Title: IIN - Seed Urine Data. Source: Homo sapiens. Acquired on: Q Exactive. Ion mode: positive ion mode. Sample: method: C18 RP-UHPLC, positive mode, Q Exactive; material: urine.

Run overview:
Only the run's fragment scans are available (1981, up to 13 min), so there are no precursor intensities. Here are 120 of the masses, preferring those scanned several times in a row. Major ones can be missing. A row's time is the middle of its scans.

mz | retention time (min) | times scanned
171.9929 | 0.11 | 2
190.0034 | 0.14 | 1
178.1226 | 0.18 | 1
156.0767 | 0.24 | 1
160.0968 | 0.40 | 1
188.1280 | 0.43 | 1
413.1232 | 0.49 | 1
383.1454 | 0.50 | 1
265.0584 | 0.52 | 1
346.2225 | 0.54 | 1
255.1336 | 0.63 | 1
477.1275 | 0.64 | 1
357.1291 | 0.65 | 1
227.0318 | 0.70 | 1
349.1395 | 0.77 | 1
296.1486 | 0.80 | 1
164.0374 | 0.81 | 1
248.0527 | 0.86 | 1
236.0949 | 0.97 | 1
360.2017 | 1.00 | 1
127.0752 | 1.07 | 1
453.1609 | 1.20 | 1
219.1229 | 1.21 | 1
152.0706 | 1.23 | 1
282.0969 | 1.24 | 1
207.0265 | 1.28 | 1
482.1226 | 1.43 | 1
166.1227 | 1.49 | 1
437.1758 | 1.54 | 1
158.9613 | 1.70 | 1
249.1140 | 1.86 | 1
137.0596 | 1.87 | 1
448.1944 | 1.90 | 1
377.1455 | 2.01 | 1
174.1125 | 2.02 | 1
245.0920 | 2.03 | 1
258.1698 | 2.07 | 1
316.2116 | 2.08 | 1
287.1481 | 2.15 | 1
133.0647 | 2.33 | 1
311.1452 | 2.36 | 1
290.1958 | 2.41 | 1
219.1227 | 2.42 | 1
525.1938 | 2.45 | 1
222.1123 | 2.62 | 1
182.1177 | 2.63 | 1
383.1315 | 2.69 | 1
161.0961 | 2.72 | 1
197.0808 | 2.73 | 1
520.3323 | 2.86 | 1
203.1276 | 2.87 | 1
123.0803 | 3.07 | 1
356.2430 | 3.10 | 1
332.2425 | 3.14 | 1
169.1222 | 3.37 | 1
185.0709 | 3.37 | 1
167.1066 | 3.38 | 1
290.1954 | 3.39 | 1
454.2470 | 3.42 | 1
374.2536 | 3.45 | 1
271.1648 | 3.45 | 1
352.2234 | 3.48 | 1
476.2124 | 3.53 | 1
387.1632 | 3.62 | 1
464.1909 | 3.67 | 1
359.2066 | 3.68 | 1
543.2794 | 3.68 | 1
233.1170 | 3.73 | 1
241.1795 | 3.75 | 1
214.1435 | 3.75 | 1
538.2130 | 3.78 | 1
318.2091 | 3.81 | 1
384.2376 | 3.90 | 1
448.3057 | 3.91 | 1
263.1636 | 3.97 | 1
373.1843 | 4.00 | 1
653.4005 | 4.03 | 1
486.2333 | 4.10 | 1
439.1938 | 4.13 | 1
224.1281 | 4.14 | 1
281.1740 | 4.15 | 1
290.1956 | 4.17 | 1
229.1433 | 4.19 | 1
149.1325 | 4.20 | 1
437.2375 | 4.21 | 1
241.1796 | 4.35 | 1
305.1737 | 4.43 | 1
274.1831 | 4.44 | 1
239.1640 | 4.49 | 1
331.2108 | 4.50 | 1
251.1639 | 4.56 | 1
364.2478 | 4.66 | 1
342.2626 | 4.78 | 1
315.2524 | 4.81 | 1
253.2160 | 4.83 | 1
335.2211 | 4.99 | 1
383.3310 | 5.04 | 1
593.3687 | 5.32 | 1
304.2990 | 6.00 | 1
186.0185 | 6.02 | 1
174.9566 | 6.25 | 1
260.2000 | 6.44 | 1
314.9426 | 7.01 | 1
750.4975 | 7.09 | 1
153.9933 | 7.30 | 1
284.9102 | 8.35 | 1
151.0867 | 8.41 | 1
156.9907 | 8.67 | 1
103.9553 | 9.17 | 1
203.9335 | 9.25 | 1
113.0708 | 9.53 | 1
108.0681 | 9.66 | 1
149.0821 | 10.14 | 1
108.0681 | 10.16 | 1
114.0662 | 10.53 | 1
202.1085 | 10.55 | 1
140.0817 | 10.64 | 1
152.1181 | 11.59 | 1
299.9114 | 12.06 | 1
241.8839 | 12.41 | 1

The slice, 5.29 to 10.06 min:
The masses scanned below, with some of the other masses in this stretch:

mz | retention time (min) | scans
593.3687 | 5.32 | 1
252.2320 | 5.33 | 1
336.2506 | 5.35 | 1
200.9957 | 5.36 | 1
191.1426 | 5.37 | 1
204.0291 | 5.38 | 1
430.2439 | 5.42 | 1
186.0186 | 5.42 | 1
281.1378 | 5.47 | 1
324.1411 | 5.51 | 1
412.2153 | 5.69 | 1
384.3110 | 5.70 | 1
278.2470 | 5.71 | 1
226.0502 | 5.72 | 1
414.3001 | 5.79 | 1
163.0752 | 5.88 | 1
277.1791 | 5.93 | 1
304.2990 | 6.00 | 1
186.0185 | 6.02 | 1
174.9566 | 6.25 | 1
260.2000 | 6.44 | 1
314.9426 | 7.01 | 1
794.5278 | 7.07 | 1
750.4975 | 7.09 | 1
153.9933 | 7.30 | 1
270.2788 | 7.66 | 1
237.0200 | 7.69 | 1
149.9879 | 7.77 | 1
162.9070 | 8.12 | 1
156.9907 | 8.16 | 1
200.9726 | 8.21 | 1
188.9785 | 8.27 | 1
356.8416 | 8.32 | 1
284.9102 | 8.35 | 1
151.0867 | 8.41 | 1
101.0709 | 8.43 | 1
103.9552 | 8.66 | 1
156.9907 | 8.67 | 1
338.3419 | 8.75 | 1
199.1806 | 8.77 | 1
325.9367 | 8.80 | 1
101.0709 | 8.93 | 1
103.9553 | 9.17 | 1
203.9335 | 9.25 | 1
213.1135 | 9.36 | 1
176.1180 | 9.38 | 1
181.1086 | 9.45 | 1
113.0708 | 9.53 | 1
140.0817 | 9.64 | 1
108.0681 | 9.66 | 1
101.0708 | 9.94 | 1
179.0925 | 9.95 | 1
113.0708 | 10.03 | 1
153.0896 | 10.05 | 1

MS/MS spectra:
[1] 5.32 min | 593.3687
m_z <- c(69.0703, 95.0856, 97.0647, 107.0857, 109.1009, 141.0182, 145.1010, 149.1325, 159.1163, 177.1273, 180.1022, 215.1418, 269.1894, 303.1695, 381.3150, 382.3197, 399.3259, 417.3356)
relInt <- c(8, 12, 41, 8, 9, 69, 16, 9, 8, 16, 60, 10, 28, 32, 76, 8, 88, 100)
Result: C33H53O9+; most likely C33H52O9 as [M+H]+. No structure assigned.
Peaks:
69.0703: C5H9+
95.0856: C7H11+
97.0647: C6H9O+
107.0857: C8H11+
109.1009: C8H13+
141.0182: C6H5O4+
145.1010: C11H13+
149.1325: C11H17+
159.1163: C12H15+
177.1273: C12H17O+
269.1894: C19H25O+
381.3150: C27H41O+
399.3259: C27H43O2+
417.3356: C27H45O3+

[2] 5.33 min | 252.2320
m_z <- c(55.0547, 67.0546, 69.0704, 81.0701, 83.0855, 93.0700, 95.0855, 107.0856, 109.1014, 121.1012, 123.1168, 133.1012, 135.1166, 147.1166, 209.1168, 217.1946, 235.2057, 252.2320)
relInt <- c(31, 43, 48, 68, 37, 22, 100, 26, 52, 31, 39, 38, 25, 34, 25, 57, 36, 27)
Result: Ion formula C16H30NO+; adduct and structure open. Class: Fatty Acyls.
Peaks:
55.0547: C4H7+
67.0546: C5H7+
69.0704: C5H9+
81.0701: C6H9+
83.0855: C6H11+
93.0700: C7H9+
95.0855: C7H11+
107.0856: C8H11+
109.1014: C8H13+
121.1012: C9H13+
123.1168: C9H15+
133.1012: C10H13+
135.1166: C10H15+
217.1946: C16H25+
235.2057: C16H27O+
252.2320: C16H30NO+ precursor

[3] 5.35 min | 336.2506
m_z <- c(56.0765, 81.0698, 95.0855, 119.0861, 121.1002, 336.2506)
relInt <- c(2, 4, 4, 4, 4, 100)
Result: Ion formula C18H35NNaO3+; adduct and structure open. This ion alone may not settle the call.
Peaks:
81.0698: C6H9+
95.0855: C7H11+
119.0861: C9H11+
121.1002: C9H13+
336.2506: C18H35NNaO3+ precursor

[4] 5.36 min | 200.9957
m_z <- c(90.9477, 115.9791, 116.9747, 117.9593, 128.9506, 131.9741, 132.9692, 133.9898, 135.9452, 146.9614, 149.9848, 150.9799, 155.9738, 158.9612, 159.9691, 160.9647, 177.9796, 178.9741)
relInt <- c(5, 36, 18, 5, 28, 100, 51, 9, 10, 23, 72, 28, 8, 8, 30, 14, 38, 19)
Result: Likely inorganic or metal-containing ion.

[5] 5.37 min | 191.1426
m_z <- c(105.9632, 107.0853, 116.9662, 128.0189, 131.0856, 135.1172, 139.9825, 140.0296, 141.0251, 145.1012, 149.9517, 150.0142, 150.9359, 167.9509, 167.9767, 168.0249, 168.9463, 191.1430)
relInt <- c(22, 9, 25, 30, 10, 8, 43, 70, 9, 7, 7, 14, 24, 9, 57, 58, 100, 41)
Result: Best ion formula, uncertain: C13H19O+. The call may need more than this one scan. Much of the strong signal is not assigned to this ion.

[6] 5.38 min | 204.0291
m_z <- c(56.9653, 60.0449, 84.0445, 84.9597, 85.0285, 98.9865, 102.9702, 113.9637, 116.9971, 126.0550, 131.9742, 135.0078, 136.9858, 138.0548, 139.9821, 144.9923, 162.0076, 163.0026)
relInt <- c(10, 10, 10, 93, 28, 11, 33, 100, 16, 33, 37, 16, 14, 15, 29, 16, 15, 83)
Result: By mass alone: 138.0548 C7H8NO2+, 126.0550 C6H8NO2+, 60.0449 C2H6NO+. No confident formula. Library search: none.

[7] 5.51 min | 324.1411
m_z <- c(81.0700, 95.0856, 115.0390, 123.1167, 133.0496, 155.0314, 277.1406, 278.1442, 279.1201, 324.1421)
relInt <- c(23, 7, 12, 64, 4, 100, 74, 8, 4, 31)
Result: C14H23NNaO6+; most likely C14H23NO6 as [M+Na]+. No structure assigned.
Peaks:
81.0700: C6H9+
95.0856: C7H11+
115.0390: C5H7O3+
123.1167: C9H15+
133.0496: C5H9O4+
155.0314: C5H8NaO4+
279.1201: C13H20NaO5+
324.1421: C14H23NNaO6+ precursor

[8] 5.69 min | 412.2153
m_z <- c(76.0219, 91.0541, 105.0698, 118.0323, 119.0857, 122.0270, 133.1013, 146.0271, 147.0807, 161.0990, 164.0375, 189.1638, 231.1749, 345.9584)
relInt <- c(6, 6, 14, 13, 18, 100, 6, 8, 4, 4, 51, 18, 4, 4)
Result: C21H34NO5S+; most likely C21H33NO5S as [M+H]+. No structure assigned.
Peaks:
76.0219: C2H6NS+
91.0541: C7H7+
105.0698: C8H9+
118.0323: C4H8NOS+
119.0857: C9H11+
122.0270: C3H8NO2S+
133.1013: C10H13+
146.0271: C5H8NO2S+
147.0807: C10H11O+
164.0375: C5H10NO3S+
189.1638: C14H21+
Structure candidates for C21H33NO5S [M+H]+, most likely first:
CCCCCCCC=CC=CC=CC(CC(=O)O)SCC(NC(C)=O)C(=O)O (in silico): 0.14
CCCCCC=CC=CC=CC(CCCC(=O)O)SCC(NC(C)=O)C(=O)O (in silico): 0.03
something else: 0.83

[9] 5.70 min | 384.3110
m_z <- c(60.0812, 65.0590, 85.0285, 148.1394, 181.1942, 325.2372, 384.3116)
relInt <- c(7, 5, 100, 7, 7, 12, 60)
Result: CAR 15:1, C22H41NO4, [M+H]+; acylcarnitine by its class-specific fragments. The chain is known only by its carbons and double bonds.
Peaks:
60.0812: C3H10N+
85.0285: C4H5O2+
181.1942: C13H25+
325.2372: C19H33O4+
384.3116: C22H42NO4+ precursor

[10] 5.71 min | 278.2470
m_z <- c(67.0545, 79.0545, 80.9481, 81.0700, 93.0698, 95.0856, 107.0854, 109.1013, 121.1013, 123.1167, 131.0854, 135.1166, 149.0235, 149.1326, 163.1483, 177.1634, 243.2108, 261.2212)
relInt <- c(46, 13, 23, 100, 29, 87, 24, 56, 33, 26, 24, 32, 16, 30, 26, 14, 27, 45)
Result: Ion formula C18H32NO+; adduct and structure open.
Peaks:
67.0545: C5H7+
79.0545: C6H7+
81.0700: C6H9+
93.0698: C7H9+
95.0856: C7H11+
107.0854: C8H11+
109.1013: C8H13+
121.1013: C9H13+
123.1167: C9H15+
131.0854: C10H11+
135.1166: C10H15+
149.1326: C11H17+
163.1483: C12H19+
177.1634: C13H21+
243.2108: C18H27+
261.2212: C18H29O+

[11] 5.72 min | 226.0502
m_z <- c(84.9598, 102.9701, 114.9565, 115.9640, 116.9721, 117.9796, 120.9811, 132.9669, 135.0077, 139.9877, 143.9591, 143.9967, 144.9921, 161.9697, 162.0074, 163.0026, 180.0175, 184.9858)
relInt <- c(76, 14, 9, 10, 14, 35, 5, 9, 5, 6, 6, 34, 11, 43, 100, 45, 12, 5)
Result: Reads as calcium adduct ion (CaC7H12N3O3+).

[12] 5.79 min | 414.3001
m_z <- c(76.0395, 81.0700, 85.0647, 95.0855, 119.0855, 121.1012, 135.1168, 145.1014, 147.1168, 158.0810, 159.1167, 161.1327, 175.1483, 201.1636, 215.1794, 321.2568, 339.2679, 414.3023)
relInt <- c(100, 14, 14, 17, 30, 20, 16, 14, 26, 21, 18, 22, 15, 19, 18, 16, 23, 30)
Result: C26H43NO5, seen as [M+H-2H2O]+. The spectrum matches Glycoursodeoxycholic acid, C(=O)(CCC(C)C1CCC2C3C(O)CC4CC(O)CCC4(C)C3CCC12C)NCC(=O)O (MSI level 2). No standard was run, so an isomer is possible.
Peaks:
76.0395: C2H6NO2+
81.0700: C6H9+
85.0647: C5H9O+
95.0855: C7H11+
119.0855: C9H11+
121.1012: C9H13+
135.1168: C10H15+
145.1014: C11H13+
147.1168: C11H15+
158.0810: C7H12NO3+ from *C(C)CCC(=O)NCC(=O)O
159.1167: C12H15+
161.1327: C12H17+
175.1483: C13H19+
201.1636: C15H21+
215.1794: C16H23+
321.2568: C24H33+
339.2679: C24H35O+
414.3023: C26H40NO3+ precursor

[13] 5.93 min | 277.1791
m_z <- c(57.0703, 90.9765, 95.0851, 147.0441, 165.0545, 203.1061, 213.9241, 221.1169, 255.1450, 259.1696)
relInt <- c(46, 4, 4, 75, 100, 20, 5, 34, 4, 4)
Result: Ion formula C17H25O3+; adduct and structure open.
Peaks:
57.0703: C4H9+
95.0851: C7H11+
147.0441: C9H7O2+
165.0545: C9H9O3+
203.1061: C13H15O2+
221.1169: C13H17O3+
259.1696: C17H23O2+

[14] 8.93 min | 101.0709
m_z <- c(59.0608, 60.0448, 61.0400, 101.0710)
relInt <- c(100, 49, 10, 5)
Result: Ion formula C4H9N2O+; adduct and structure open.
Peaks:
59.0608: C2H7N2+
60.0448: C2H6NO+
101.0710: C4H9N2O+ precursor

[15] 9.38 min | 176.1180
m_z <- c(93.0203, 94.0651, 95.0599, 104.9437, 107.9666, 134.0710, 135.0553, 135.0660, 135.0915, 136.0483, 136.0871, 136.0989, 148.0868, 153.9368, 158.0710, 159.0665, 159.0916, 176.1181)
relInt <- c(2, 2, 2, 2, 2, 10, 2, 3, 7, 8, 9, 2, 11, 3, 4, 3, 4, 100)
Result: Ion formula C10H14N3+; adduct and structure open.
Peaks:
94.0651: C6H8N+
95.0599: C5H7N2+
134.0710: C7H8N3+
135.0915: C8H11N2+
136.0871: C7H10N3+
136.0989: C8H12N2+•
148.0868: C8H10N3+
159.0916: C10H11N2+
176.1181: C10H14N3+ precursor

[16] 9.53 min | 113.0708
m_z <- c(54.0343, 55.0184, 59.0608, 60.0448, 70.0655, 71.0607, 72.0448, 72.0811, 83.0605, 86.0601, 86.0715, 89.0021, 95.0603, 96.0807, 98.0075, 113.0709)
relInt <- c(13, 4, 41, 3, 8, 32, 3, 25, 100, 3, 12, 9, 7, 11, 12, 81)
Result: Ion formula C5H9N2O+; adduct and structure open.
Peaks:
54.0343: C3H4N+
59.0608: C2H7N2+
70.0655: C4H8N+
71.0607: C3H7N2+
83.0605: C4H7N2+
95.0603: C5H7N2+
113.0709: C5H9N2O+ precursor

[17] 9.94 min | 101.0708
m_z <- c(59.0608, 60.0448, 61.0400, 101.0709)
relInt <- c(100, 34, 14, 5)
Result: Ion formula C4H9N2O+; adduct and structure open. Class: Carboxylic acids and derivatives.
Peaks:
59.0608: C2H7N2+
60.0448: C2H6NO+
101.0709: C4H9N2O+ precursor

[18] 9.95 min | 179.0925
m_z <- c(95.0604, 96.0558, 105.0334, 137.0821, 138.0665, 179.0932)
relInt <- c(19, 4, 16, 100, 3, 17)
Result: Best ion formula, uncertain: C8H11N4O+.
Peaks:
95.0604: C5H7N2+
137.0821: C6H9N4+
179.0932: C8H11N4O+ precursor

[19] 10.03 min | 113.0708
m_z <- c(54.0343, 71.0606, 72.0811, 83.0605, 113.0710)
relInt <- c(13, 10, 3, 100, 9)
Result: Ion formula C5H9N2O+; adduct and structure open.
Peaks:
54.0343: C3H4N+
71.0606: C3H7N2+
83.0605: C4H7N2+
113.0710: C5H9N2O+ precursor
Structure candidates for C5H8N2O [M+H]+, most likely first:
2H-pyrimidin-1-ylmethanol, OCN1C=CC=NC1: 0.21
N#CCCN1COC1 (in silico): 0.03
something else: 0.76

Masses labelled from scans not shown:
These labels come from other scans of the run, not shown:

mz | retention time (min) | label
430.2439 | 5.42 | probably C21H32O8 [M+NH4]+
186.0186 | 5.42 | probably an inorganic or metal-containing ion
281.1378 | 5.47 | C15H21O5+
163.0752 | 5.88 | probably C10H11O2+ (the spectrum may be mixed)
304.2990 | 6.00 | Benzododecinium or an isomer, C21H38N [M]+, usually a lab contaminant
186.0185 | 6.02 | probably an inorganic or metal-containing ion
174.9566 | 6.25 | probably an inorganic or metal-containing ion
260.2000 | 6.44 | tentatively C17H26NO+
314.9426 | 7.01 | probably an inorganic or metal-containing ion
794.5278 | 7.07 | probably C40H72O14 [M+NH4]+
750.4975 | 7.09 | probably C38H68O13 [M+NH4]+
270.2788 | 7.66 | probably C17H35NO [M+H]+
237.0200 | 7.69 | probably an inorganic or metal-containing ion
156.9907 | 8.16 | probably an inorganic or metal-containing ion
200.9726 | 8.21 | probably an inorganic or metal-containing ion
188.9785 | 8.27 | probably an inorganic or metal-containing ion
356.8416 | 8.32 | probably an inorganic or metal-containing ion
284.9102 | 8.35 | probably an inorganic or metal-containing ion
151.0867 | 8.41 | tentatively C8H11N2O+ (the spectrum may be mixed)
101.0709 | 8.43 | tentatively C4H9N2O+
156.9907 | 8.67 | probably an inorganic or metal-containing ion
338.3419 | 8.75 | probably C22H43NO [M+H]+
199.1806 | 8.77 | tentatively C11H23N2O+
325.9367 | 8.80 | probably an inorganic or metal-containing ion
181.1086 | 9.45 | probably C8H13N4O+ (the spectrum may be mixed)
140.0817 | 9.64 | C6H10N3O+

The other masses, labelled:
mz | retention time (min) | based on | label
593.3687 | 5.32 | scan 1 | probably C33H52O9 [M+H]+
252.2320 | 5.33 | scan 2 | C16H30NO+
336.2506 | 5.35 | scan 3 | probably C18H35NNaO3+
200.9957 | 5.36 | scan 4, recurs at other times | probably an inorganic or metal-containing ion (perhaps background, or a peak's tail)
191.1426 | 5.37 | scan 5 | tentatively C13H19O+ (the spectrum may be mixed)
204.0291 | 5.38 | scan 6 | unknown
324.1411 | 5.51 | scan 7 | probably C14H23NO6 [M+Na]+
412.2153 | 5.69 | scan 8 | probably C21H33NO5S [M+H]+
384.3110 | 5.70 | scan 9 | CAR 15:1, C22H41NO4 [M+H]+
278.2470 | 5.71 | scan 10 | C18H32NO+
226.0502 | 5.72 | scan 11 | probably a calcium adduct ion
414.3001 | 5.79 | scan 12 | putatively Glycoursodeoxycholic acid, C26H43NO5 [M+H-2H2O]+
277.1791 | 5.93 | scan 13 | C17H25O3+
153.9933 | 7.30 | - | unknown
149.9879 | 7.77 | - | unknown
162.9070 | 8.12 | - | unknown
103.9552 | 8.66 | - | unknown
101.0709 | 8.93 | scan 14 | C4H9N2O+
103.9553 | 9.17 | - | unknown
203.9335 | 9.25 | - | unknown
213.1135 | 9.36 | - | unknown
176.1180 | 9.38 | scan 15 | C10H14N3+
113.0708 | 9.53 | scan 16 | C5H9N2O+
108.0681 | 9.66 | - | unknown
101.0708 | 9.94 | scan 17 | C4H9N2O+
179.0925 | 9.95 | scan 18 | tentatively C8H11N4O+
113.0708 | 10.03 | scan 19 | C5H9N2O+
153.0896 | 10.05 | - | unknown